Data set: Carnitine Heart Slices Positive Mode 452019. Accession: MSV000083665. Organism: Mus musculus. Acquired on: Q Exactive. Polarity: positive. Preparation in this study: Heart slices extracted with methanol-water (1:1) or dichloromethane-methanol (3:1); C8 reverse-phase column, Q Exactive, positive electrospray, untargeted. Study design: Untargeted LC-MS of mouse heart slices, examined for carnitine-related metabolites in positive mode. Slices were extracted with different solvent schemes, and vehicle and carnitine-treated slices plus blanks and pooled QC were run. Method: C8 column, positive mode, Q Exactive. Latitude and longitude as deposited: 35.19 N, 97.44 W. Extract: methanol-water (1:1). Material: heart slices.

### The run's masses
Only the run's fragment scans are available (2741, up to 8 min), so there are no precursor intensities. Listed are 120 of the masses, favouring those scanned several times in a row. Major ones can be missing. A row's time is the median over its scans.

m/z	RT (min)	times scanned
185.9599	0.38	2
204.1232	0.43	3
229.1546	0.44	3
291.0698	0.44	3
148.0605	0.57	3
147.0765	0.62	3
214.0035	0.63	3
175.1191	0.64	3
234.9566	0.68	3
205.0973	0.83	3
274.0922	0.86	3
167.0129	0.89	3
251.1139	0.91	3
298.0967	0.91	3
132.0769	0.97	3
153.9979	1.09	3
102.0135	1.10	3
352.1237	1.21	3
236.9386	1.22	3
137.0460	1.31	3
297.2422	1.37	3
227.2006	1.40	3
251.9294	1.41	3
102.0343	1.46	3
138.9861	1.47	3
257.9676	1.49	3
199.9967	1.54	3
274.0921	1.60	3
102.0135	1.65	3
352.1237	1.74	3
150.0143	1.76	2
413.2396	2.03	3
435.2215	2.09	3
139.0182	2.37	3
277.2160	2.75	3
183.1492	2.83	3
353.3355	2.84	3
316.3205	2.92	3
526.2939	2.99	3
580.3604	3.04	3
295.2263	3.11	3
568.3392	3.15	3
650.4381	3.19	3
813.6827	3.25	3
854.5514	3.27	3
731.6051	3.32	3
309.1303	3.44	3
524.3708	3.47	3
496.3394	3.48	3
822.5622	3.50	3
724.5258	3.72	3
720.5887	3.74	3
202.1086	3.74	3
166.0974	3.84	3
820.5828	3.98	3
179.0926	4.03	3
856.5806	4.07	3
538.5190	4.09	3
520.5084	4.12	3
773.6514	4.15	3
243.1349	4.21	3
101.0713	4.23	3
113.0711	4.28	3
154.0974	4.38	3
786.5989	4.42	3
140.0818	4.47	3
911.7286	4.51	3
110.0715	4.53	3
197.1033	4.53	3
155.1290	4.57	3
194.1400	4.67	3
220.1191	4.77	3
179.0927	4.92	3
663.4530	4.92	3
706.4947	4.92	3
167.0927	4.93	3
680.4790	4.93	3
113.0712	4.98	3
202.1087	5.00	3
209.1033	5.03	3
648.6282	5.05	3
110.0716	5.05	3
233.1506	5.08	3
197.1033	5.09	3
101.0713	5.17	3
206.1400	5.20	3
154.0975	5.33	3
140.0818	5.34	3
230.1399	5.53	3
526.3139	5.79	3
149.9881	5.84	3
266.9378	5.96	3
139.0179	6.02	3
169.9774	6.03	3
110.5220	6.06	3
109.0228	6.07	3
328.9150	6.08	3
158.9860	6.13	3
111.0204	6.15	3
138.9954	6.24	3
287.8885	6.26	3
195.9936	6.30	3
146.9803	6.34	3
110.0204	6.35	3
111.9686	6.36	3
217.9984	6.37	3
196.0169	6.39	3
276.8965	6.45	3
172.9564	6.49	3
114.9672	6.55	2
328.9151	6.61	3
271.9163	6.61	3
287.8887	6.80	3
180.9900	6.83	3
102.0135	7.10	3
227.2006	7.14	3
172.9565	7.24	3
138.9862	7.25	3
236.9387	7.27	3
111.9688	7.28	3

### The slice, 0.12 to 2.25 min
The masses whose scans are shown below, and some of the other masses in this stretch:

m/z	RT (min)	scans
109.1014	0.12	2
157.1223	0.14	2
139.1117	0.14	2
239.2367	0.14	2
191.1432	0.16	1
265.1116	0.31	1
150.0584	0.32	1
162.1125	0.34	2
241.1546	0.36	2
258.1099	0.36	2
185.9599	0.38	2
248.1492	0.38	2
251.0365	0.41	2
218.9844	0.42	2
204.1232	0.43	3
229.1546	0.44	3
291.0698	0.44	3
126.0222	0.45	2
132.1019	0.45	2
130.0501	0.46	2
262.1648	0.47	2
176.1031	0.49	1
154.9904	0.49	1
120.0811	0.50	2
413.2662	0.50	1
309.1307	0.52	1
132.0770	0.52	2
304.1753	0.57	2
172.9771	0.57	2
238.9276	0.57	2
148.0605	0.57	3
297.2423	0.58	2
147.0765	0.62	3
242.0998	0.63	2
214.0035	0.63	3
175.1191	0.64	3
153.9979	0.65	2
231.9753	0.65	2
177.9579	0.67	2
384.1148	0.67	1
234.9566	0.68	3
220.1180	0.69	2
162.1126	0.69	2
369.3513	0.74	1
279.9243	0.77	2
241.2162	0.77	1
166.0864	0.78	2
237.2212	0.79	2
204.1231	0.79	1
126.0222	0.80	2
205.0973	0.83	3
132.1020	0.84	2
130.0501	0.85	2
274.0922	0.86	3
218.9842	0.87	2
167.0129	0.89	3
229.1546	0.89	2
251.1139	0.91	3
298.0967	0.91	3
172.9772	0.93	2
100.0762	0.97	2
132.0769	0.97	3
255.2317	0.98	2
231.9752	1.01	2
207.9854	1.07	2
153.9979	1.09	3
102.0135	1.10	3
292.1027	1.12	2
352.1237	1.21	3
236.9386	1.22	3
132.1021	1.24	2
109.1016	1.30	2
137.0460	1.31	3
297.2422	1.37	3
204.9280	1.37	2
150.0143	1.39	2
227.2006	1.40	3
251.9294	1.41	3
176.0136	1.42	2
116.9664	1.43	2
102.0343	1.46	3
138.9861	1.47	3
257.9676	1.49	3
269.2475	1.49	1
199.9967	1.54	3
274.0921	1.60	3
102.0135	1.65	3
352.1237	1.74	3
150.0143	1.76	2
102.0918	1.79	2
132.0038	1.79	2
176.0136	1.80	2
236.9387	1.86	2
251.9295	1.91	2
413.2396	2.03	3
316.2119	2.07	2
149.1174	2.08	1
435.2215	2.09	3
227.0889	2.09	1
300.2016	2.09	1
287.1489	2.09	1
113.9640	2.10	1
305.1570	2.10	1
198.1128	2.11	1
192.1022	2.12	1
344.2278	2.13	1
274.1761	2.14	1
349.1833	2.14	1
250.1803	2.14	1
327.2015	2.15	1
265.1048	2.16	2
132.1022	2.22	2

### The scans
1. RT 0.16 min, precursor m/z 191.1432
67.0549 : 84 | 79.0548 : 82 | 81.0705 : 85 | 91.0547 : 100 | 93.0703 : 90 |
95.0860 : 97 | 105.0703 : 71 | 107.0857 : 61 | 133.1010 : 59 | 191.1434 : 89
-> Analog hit: Dihydrojasmonic Acid | CCCCCC1C(=O)CCC1CC(=O)O | [M+H-2H2O]+ | delta +14.0157 | +CH2. (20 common, 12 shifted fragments) Ion formula C13H19O+. Suggests one more CH2 (methylated form or homolog). The scaffold is a hypothesis.
Peak assignments:
  m/z 67.0549 C5H7+
  m/z 79.0548 C6H7+
  m/z 81.0705 C6H9+
  m/z 91.0547 C7H7+
  m/z 93.0703 C7H9+ loss of C6H10O
  m/z 95.0860 C7H11+ loss of C6H8O
  m/z 105.0703 C8H9+ loss of C5H10O
  m/z 107.0857 C8H11+ loss of C5H8O
  m/z 133.1010 C10H13+ loss of C3H6O
  m/z 191.1434 C13H19O+ (precursor)

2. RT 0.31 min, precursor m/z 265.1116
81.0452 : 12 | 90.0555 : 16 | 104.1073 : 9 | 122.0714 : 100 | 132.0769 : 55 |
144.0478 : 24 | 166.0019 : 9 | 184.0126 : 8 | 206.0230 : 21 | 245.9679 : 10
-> Composition C12H17N4OS+; not identified further. Confidence 0.99. Class: Diazines.
Peak assignments:
  m/z 81.0452 C4H5N2+
  m/z 122.0714 C6H8N3+
  m/z 144.0478 C6H10NOS+

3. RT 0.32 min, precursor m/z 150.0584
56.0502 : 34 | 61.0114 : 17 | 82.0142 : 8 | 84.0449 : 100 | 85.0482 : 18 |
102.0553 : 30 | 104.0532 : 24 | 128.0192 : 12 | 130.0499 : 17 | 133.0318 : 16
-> Composition C5H12NO2S+; not identified further. Confidence 1.00. Class: Carboxylic acids and derivatives.
Peak assignments:
  m/z 56.0502 C3H6N+ loss of C2H6O2S
  m/z 61.0114 C2H5S+ loss of C3H7NO2
  m/z 84.0449 C4H6NO+
  m/z 102.0553 C4H8NO2+ loss of CH4S
  m/z 104.0532 C4H10NS+ loss of CH2O2
  m/z 133.0318 C5H9O2S+ loss of NH3

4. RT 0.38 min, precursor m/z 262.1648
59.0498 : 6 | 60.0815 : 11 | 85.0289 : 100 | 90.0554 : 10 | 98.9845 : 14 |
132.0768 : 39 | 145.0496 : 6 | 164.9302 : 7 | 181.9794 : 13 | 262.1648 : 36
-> Level 3: CAR 5:0;O | C12H23NO5 | [M+H]+.
Peak assignments:
  m/z 59.0498 C3H7O+
  m/z 60.0815 C3H10N+
  m/z 85.0289 C4H5O2+
  m/z 90.0554 C3H8NO2+
  m/z 145.0496 C6H9O4+
  m/z 262.1648 C12H24NO5+ (precursor)

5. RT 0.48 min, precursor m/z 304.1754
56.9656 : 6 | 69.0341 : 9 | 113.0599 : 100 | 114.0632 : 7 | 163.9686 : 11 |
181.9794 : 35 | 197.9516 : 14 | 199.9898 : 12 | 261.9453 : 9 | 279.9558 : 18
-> [M+NH4]+ of C14H22O6, probably C=C(C)C(=O)OCCOCCOCCOC(=O)C(=C)C. Confidence 0.71.
Structure candidates for C14H22O6 [M+NH4]+, most likely first:
  C=C(C)C(=O)OCCOCCOCCOC(=O)C(=C)C (0.71)
  other (0.29)
Peak assignments:
  m/z 69.0341 C4H5O+
  m/z 113.0599 C6H9O2+

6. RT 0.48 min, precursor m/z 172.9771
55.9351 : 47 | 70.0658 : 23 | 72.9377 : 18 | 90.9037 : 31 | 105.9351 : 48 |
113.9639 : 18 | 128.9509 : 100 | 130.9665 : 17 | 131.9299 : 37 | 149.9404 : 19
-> Reads as inorganic or metal-containing ion. Confidence 0.80.

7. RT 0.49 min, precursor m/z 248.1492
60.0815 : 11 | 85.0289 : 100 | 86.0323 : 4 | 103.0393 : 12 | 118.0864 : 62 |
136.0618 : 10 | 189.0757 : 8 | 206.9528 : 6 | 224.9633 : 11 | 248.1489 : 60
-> acylcarnitine; CAR 4:0;O; C11H21NO5; [M+H]+.
Peak assignments:
  m/z 60.0815 C3H10N+
  m/z 85.0289 C4H5O2+
  m/z 103.0393 C4H7O3+
  m/z 118.0864 C5H12NO2+
  m/z 136.0618 C4H10NO4+
  m/z 189.0757 C8H13O5+ loss of C3H9N
  m/z 248.1489 C11H22NO5+ (precursor)

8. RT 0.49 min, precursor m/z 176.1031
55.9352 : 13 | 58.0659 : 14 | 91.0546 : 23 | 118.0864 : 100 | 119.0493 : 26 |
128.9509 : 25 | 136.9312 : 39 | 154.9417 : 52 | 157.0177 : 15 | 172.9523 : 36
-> Composition C6H14N3O3+; not identified further. This scan alone may not settle the call. Much of the strong signal is not assigned to this ion.

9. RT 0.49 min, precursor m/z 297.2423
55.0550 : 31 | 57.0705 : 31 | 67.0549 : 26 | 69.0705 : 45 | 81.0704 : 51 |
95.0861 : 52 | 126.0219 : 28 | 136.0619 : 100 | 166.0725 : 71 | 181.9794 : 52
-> Composition C18H33O3+; not identified further. This scan alone may not settle the call. Much of the strong signal is not assigned to this ion.

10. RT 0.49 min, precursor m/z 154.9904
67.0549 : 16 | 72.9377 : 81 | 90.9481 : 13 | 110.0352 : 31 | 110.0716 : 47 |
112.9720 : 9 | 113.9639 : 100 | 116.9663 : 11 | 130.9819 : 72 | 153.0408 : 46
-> Likely iron adduct ion: FeC4H7N2O+. This scan alone may not settle the call. Confidence 0.92.

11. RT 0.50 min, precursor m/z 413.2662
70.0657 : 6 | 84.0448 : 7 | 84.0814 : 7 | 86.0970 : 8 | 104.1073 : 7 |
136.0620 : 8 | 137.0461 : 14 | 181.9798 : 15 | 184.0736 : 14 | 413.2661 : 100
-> Low-mass fragments fit 137.0461 C5H5N4O+, 136.0620 C5H6N5+, 104.1073 C5H14NO+, 86.0970 C5H12N+, 84.0814 C5H10N+, 84.0448 C4H6NO+, 70.0657 C4H8N+. Possible markers: 136.0620 (protonated adenine), 104.1073 (choline), 84.0814 (lysine or pipecolate immonium).

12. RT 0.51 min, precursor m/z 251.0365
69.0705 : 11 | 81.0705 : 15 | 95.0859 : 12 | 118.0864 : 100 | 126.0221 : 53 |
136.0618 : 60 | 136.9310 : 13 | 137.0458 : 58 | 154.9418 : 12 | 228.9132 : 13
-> Tentative composition C4H15N2O6S2+. This ion alone may not settle the call.

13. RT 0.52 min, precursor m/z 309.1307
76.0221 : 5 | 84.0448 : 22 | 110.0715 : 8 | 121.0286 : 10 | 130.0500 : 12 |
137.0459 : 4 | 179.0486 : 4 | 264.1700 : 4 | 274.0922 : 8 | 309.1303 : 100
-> Low-mass fragments fit 130.0500 C5H8NO3+, 110.0715 C5H8N3+, 84.0448 C4H6NO+. Possible markers: 110.0715 (histidine immonium), 84.0448 (glutamate or glutamine fragment).

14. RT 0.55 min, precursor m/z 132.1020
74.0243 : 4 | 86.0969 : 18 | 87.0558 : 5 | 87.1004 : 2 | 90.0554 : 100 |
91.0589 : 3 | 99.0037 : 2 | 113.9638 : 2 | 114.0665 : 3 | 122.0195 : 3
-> Likely formula C6H13NO2 ([M+H]+, ion C6H14NO2+). Confidence 0.99. Class: Carboxylic acids and derivatives.
Structure candidates for C6H13NO2 [M+H]+, most likely first:
  2-(propan-2-ylamino)propanoic acid, CC(C)NC(C)C(=O)O (0.06)
  Leucine, CC(C)CC(N)C(=O)O (0.05)
  other (0.89)
Peak assignments:
  m/z 86.0969 C5H12N+ loss of CH2O2
  m/z 90.0554 C3H8NO2+ loss of C3H6

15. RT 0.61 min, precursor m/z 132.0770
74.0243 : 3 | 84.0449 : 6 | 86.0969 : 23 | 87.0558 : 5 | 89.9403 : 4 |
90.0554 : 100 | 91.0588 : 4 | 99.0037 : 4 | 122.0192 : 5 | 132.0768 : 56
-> Composition C4H10N3O2+; not identified further. Confidence 0.99. Class: Carboxylic acids and derivatives. May be an in-source fragment.
Peak assignments:
  m/z 87.0558 C3H7N2O+ loss of CH3NO
  m/z 90.0554 C3H8NO2+ loss of CH2N2
  m/z 132.0768 C4H10N3O2+ (precursor)

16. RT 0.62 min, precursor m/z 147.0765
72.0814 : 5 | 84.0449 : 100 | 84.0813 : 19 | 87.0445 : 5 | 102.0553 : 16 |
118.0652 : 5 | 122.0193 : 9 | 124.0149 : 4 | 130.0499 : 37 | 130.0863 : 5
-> [M+H]+ of C5H10N2O3: Glutamine, NC(=O)CCC(N)C(=O)O. Confidence 0.91. Class: Carboxylic acids and derivatives.
Structure candidates for C5H10N2O3 [M+H]+, most likely first:
  Glutamine, NC(=O)CCC(N)C(=O)O (0.91)
  other (0.09)
Peak assignments:
  m/z 72.0814 C4H10N+ loss of CHNO3
  m/z 84.0449 C4H6NO+ loss of CH5NO2
  m/z 87.0445 C4H7O2+ loss of CH4N2O
  m/z 102.0553 C4H8NO2+ loss of CH3NO
  m/z 130.0499 C5H8NO3+ loss of NH3

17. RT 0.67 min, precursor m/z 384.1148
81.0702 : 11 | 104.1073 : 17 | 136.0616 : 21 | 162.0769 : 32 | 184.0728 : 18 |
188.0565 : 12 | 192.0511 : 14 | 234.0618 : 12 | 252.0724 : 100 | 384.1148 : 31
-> Formula C14H17N5O8, ion [M+H]+. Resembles S-N6-succinyladenosine (O=C(O)CC(Nc1ncnc2c1ncn2C1OC(CO)C(O)C1O)C(=O)O) but not peak for peak; possibly an isomer. Class: Nucleosides, nucleotides, and analogues > Purine nucleosides.
Peak assignments:
  m/z 192.0511 C6H10NO6+
  m/z 234.0618 C8H12NO7+
  m/z 384.1148 C14H18N5O8+ (precursor)

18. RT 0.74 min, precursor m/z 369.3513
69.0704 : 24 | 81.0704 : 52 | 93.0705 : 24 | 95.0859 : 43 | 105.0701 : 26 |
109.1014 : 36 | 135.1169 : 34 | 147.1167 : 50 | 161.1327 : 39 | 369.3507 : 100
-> Composition C27H45+; not identified further. Confidence 1.00. Class: Steroids and steroid derivatives.
Peak assignments:
  m/z 69.0704 C5H9+
  m/z 81.0704 C6H9+
  m/z 93.0705 C7H9+
  m/z 95.0859 C7H11+
  m/z 105.0701 C8H9+
  m/z 109.1014 C8H13+
  m/z 135.1169 C10H15+
  m/z 147.1167 C11H15+
  m/z 161.1327 C12H17+
  m/z 369.3507 C27H45+ (precursor)

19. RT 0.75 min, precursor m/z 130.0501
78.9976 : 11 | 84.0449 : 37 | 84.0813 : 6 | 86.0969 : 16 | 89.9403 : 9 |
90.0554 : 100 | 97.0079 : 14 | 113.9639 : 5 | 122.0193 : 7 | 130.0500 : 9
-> Composition C5H8NO3+; not identified further. Confidence 0.94.
Structure candidates for C5H7NO3 [M+H]+, most likely first:
  Pyroglutamic acid, O=C1CCC(C(=O)O)N1 (0.13)
  other (0.87)
Peak assignments:
  m/z 84.0449 C4H6NO+ loss of CH2O2
  m/z 130.0500 C5H8NO3+ (precursor)

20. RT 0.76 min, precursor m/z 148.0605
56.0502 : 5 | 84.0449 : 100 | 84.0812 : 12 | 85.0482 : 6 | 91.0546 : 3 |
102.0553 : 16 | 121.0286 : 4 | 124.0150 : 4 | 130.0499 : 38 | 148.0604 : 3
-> Neutral formula C5H9NO4 ([M+H]+); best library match glutamic acid, SMILES NC(CCC(=O)O)C(=O)O. (Carboxylic acids and derivatives).
Peak assignments:
  m/z 56.0502 C3H6N+ loss of C2H4O4
  m/z 84.0449 C4H6NO+ loss of CH2O2 + H2O
  m/z 102.0553 C4H8NO2+ loss of CH2O2
  m/z 130.0499 C5H8NO3+ loss of H2O
  m/z 148.0604 C5H10NO4+ (precursor)

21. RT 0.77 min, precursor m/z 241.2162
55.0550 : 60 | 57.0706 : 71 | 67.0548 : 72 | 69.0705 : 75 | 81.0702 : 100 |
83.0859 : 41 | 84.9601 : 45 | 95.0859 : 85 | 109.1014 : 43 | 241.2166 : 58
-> The ion is best explained as C15H29O2+.
Peak assignments:
  m/z 55.0550 C4H7+
  m/z 57.0706 C4H9+
  m/z 67.0548 C5H7+
  m/z 69.0705 C5H9+
  m/z 81.0702 C6H9+
  m/z 83.0859 C6H11+
  m/z 95.0859 C7H11+
  m/z 109.1014 C8H13+
  m/z 241.2166 C15H29O2+ (precursor)

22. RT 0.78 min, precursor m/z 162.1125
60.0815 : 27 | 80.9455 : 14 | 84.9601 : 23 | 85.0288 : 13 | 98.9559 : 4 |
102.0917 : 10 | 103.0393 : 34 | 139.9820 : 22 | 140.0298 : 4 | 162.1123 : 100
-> Composition C7H16NO3+; not identified further. Confidence 1.00.
Peak assignments:
  m/z 60.0815 C3H10N+
  m/z 85.0288 C4H5O2+
  m/z 102.0917 C5H12NO+ loss of C2H4O2
  m/z 103.0393 C4H7O3+ loss of C3H9N
  m/z 162.1123 C7H16NO3+ (precursor)

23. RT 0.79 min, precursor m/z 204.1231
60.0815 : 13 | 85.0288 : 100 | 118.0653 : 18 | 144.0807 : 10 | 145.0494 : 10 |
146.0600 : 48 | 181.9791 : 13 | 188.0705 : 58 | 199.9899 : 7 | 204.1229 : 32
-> Composition C9H18NO4+; not identified further. Confidence 0.99.
Peak assignments:
  m/z 60.0815 C3H10N+
  m/z 85.0288 C4H5O2+
  m/z 118.0653 C8H8N+
  m/z 145.0494 C6H9O4+ loss of C3H9N
  m/z 204.1229 C9H18NO4+ (precursor)

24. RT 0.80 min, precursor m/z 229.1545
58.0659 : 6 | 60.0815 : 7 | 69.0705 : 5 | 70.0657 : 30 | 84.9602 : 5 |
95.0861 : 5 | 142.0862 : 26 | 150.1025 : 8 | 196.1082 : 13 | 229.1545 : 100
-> Composition C11H21N2O3+; not identified further. Confidence 0.99.
Peak assignments:
  m/z 58.0659 C3H8N+
  m/z 60.0815 C3H10N+
  m/z 69.0705 C5H9+
  m/z 70.0657 C4H8N+
  m/z 95.0861 C7H11+
  m/z 142.0862 C7H12NO2+ loss of C4H9NO
  m/z 229.1545 C11H21N2O3+ (precursor)

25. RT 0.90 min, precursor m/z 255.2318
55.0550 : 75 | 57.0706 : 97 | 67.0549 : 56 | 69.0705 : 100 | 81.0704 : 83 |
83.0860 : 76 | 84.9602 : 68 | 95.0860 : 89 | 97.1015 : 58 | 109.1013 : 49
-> Composition C16H31O2+; not identified further. Confidence 1.00.
Peak assignments:
  m/z 55.0550 C4H7+
  m/z 57.0706 C4H9+
  m/z 67.0549 C5H7+
  m/z 69.0705 C5H9+
  m/z 81.0704 C6H9+
  m/z 83.0860 C6H11+
  m/z 95.0860 C7H11+
  m/z 97.1015 C7H13+
  m/z 109.1013 C8H13+

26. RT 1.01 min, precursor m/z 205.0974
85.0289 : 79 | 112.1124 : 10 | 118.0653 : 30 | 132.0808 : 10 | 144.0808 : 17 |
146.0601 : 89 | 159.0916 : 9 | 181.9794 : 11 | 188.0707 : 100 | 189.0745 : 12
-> [M+H]+ of C11H12N2O2. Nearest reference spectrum Tryptophan, NC(Cc1c[nH]c2ccccc12)C(=O)O; the fit is partial, so an isomer is as likely. Alternative with the same formula: O=C(O)CNCc1c[nH]c2ccccc12. Belongs to Indoles and derivatives.
Peak assignments:
  m/z 118.0653 C8H8N+ loss of C3H5NO2
  m/z 132.0808 C9H10N+ loss of C2H3NO2
  m/z 144.0808 C10H10N+ loss of CH3NO2
  m/z 146.0601 C9H8NO+ loss of C2H5NO
  m/z 159.0916 C10H11N2+ loss of CH2O2
  m/z 188.0707 C11H10NO2+ loss of NH3

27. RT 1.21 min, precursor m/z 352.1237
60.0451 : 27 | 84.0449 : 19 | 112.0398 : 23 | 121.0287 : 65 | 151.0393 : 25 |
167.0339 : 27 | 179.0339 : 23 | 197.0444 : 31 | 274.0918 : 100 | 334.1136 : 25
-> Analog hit: Aceneuramic acid | CC(=O)NC(C(O)CC(=O)C(=O)O)C(O)C(O)C(O)CO | [M+H]+ | delta +42.0106 | +C2H2O. 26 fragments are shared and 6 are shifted. Formula C13H21NO10, [M+H]+. The link is tentative.
Peak assignments:
  m/z 60.0451 C2H6NO+
  m/z 84.0449 C4H6NO+
  m/z 112.0398 C5H6NO2+
  m/z 121.0287 C7H5O2+
  m/z 151.0393 C8H7O3+
  m/z 167.0339 C8H7O4+
  m/z 179.0339 C9H7O4+
  m/z 274.0918 C11H16NO7+ loss of C2H6O3
  m/z 334.1136 C13H20NO9+ loss of H2O

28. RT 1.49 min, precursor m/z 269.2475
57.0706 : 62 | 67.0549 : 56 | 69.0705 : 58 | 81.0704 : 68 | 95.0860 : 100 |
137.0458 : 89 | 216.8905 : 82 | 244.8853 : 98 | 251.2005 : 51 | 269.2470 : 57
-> Composition C17H33O2+; not identified further. Confidence 0.92.
Peak assignments:
  m/z 57.0706 C4H9+
  m/z 67.0549 C5H7+
  m/z 69.0705 C5H9+
  m/z 81.0704 C6H9+
  m/z 95.0860 C7H11+
  m/z 269.2470 C17H33O2+ (precursor)

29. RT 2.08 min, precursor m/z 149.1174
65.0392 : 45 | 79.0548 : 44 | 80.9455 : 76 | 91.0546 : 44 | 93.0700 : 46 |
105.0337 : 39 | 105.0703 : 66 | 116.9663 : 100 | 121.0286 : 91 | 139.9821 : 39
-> Tentative composition C7H17O3+. The call may need more than this one scan.

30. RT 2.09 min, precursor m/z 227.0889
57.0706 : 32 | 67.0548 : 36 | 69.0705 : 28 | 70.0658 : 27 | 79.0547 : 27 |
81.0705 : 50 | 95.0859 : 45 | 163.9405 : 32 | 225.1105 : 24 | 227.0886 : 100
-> Low-mass fragments fit 95.0859 C7H11+, 81.0705 C6H9+, 69.0705 C5H9+, 67.0548 C5H7+, 57.0706 C4H9+.

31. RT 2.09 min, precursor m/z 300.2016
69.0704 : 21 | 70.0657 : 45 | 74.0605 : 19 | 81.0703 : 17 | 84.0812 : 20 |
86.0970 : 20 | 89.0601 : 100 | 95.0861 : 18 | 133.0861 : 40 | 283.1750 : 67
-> Tentative composition C12H30NO7+. This scan alone may not settle the call. Confidence 0.80.
Peak assignments:
  m/z 69.0704 C5H9+
  m/z 81.0703 C6H9+
  m/z 89.0601 C4H9O2+
  m/z 95.0861 C7H11+
  m/z 133.0861 C6H13O3+
  m/z 283.1750 C12H27O7+ loss of NH3

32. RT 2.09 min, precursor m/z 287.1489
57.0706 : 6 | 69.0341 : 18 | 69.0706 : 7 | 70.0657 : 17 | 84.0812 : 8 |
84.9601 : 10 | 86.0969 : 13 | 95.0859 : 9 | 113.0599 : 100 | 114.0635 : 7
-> Low-mass fragments fit 113.0599 C6H9O2+, 95.0859 C7H11+, 86.0969 C5H12N+, 84.0812 C5H10N+, 70.0657 C4H8N+, 69.0706 C5H9+, 69.0341 C4H5O+, 57.0706 C4H9+. Possible markers: 70.0657 (proline immonium).

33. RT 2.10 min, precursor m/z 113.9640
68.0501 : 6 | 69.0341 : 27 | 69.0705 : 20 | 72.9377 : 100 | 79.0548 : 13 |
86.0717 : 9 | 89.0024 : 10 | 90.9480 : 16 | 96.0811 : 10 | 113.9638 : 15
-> Likely iron adduct ion: FeC2H4NO+. This scan alone may not settle the call. Confidence 0.95.

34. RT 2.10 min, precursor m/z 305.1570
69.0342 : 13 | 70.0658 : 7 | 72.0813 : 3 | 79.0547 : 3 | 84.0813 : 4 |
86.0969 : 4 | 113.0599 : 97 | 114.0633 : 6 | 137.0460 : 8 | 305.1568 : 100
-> [M+Na]+ of C12H26O7, probably Hexaethylene glycol, OCCOCCOCCOCCOCCOCCO. This ion alone may not settle the call. Confidence 0.74.
Peak assignments:
  m/z 69.0342 C4H5O+
  m/z 113.0599 C6H9O2+
  m/z 305.1568 C12H26NaO7+ (precursor)

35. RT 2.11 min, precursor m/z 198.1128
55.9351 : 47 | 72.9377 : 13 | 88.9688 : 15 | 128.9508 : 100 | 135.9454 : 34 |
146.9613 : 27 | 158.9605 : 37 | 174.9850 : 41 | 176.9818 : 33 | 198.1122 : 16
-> Tentative composition C10H16NO3+. This scan alone may not settle the call. Much of the strong signal is not assigned to this ion.

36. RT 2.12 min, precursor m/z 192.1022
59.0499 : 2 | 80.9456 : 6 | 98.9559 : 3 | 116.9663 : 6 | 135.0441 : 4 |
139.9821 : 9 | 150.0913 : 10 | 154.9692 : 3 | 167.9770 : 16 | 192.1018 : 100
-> Tentative composition C11H14NO2+. The call may need more than this one scan.

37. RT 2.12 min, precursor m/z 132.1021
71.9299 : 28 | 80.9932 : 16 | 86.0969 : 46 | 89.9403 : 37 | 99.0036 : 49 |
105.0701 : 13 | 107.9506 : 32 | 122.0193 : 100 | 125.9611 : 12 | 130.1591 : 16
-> Likely formula C6H13NO2 ([M+H]+, ion C6H14NO2+). Much of the strong signal is not assigned to this ion.

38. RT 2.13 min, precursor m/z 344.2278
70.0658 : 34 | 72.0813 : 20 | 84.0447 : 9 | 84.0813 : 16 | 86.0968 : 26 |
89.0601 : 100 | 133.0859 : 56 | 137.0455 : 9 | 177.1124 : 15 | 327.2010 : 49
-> Composition C14H34NO8+; not identified further. Confidence 0.98. Class: Organooxygen compounds. This scan alone may not settle the call.
Peak assignments:
  m/z 89.0601 C4H9O2+
  m/z 133.0859 C6H13O3+
  m/z 137.0455 C4H9O5+
  m/z 177.1124 C8H17O4+
  m/z 327.2010 C14H31O8+ loss of NH3

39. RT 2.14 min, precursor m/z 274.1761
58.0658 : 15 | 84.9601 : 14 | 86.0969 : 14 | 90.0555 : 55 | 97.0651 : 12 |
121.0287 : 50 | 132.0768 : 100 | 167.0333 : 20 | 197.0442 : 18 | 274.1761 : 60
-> Low-mass fragments fit 97.0651 C6H9O+, 90.0555 C3H8NO2+, 86.0969 C5H12N+, 58.0658 C3H8N+.

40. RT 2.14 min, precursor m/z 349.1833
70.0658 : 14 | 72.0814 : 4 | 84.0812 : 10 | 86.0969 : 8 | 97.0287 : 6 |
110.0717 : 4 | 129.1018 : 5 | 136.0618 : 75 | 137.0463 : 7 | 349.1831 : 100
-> Low-mass fragments fit 137.0463 C5H5N4O+, 110.0717 C5H8N3+, 97.0287 C5H5O2+, 86.0969 C5H12N+, 84.0812 C5H10N+, 72.0814 C4H10N+, 70.0658 C4H8N+. Possible markers: 70.0658 (proline immonium).

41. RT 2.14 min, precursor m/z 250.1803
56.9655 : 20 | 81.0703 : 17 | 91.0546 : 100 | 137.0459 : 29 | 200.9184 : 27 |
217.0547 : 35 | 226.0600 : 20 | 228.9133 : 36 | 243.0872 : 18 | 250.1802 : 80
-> Tentative composition C15H24NO2+. The call may need more than this one scan.

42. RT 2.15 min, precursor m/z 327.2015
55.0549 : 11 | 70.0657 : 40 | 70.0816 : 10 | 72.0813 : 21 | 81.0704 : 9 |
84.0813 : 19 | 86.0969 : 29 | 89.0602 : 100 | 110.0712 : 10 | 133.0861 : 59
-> Low-mass fragments fit 133.0861 C6H13O3+, 110.0712 C5H8N3+, 89.0602 C4H9O2+, 86.0969 C5H12N+, 84.0813 C5H10N+, 81.0704 C6H9+, 72.0813 C4H10N+, 70.0657 C4H8N+, 55.0549 C4H7+. Possible markers: 133.0861 (polyethylene glycol unit), 89.0602 (polyethylene glycol unit), 84.0813 (lysine or pipecolate immonium).

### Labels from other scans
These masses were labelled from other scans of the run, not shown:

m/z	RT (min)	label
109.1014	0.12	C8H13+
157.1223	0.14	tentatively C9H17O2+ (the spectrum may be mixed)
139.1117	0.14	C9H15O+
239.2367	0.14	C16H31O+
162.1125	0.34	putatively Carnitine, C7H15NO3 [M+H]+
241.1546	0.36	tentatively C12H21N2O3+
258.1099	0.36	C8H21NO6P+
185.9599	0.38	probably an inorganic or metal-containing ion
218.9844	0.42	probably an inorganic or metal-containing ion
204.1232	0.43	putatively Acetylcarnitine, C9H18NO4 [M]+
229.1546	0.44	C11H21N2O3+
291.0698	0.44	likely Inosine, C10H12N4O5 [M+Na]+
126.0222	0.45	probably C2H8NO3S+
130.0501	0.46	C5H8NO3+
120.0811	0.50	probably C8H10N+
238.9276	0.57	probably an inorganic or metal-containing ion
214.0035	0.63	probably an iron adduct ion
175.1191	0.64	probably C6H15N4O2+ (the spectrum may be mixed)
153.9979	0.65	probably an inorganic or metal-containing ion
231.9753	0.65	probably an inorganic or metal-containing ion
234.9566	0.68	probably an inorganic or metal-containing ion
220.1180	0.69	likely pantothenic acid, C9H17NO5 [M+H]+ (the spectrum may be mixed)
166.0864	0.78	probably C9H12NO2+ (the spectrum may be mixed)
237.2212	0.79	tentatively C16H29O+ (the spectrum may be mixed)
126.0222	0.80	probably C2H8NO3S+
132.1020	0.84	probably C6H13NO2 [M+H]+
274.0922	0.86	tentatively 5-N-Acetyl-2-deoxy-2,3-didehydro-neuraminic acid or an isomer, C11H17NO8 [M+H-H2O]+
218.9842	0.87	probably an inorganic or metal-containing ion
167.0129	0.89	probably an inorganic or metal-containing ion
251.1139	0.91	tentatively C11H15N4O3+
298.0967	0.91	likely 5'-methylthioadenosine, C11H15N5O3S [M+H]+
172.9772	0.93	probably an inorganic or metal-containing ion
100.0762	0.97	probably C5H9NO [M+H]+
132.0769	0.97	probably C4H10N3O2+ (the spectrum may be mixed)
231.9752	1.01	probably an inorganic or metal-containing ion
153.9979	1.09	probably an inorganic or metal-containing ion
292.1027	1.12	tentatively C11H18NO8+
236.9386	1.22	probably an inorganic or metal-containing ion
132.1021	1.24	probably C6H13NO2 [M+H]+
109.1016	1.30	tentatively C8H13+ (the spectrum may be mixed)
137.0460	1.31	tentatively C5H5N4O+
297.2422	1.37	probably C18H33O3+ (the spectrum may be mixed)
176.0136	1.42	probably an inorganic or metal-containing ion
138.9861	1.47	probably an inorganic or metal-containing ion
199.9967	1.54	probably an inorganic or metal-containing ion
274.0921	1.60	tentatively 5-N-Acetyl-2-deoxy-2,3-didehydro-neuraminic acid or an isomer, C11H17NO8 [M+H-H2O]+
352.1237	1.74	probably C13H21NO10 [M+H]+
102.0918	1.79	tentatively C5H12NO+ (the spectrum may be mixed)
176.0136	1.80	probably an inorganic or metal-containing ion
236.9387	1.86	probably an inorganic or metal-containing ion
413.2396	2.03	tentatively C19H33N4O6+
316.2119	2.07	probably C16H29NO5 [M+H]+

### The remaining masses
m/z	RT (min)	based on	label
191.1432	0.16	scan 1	C13H19O+
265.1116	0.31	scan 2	C12H17N4OS+
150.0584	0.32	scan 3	C5H12NO2S+
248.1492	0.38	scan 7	CAR 4:0;O, C11H21NO5 [M+H]+
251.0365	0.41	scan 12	tentatively C4H15N2O6S2+
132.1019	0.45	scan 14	probably C6H13NO2 [M+H]+
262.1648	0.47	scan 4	CAR 5:0;O, C12H23NO5 [M+H]+
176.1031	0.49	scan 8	probably C6H14N3O3+ (the spectrum may be mixed)
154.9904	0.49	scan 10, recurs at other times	probably an iron adduct ion (perhaps background, or a peak's tail)
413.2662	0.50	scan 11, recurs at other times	unknown (perhaps background, or a peak's tail)
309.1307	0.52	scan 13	unknown
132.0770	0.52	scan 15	C4H10N3O2+
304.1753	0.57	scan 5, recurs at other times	likely C=C(C)C(=O)OCCOCCOCCOC(=O)C(=C)C, C14H22O6 [M+NH4]+, usually a lab contaminant (perhaps background, or a peak's tail)
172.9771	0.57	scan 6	probably an inorganic or metal-containing ion
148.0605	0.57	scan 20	putatively glutamic acid, C5H9NO4 [M+H]+
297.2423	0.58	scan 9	probably C18H33O3+ (the spectrum may be mixed)
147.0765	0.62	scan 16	Glutamine, C5H10N2O3 [M+H]+
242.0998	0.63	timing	probably [M+Na]+ of the molecule that gives 220.1180 (likely pantothenic acid)
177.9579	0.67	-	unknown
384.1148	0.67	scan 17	tentatively S-N6-succinyladenosine or an isomer, C14H17N5O8 [M+H]+
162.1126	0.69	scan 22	C7H16NO3+
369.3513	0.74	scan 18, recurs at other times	C27H45+ (perhaps background, or a peak's tail)
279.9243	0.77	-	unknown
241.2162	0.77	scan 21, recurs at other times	C15H29O2+ (perhaps background, or a peak's tail)
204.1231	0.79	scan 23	C9H18NO4+
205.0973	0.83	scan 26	tentatively Tryptophan or an isomer, C11H12N2O2 [M+H]+
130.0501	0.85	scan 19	C5H8NO3+
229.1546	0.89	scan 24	C11H21N2O3+
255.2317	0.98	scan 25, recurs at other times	C16H31O2+ (perhaps background, or a peak's tail)
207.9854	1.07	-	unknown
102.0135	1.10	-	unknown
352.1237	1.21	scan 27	probably C13H21NO10 [M+H]+
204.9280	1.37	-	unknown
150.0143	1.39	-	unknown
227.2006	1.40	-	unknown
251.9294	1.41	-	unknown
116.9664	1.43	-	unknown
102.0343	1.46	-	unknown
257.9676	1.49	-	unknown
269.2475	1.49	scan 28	C17H33O2+
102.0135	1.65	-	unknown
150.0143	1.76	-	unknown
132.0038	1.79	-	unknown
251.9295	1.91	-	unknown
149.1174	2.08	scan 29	tentatively C7H17O3+
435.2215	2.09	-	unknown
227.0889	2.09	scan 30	unknown
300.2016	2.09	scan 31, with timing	probably [M+NH4]+ of the molecule that gives 305.1570 (likely Hexaethylene glycol), usually a lab contaminant
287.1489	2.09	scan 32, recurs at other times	unknown (perhaps background, or a peak's tail)
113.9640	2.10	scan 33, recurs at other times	probably an iron adduct ion (perhaps background, or a peak's tail)
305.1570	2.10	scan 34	likely Hexaethylene glycol, C12H26O7 [M+Na]+, usually a lab contaminant
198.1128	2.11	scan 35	tentatively C10H16NO3+ (the spectrum may be mixed)
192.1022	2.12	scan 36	tentatively C11H14NO2+
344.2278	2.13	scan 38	probably C14H34NO8+
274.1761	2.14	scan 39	unknown
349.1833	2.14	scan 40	unknown
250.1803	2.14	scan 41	tentatively C15H24NO2+
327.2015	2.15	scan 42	unknown
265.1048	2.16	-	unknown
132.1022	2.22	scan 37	probably C6H13NO2 [M+H]+ (the spectrum may be mixed)

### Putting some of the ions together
- At 0.69 min, 2 masses probably come from one molecule, likely pantothenic acid (C9H17NO5): 220.1180 [M+H]+ and 242.0998 [M+Na]+.
- At 2.10 min, 2 masses probably come from one molecule, likely Hexaethylene glycol (C12H26O7), usually a lab contaminant: 305.1570 [M+Na]+ and 300.2016 [M+NH4]+.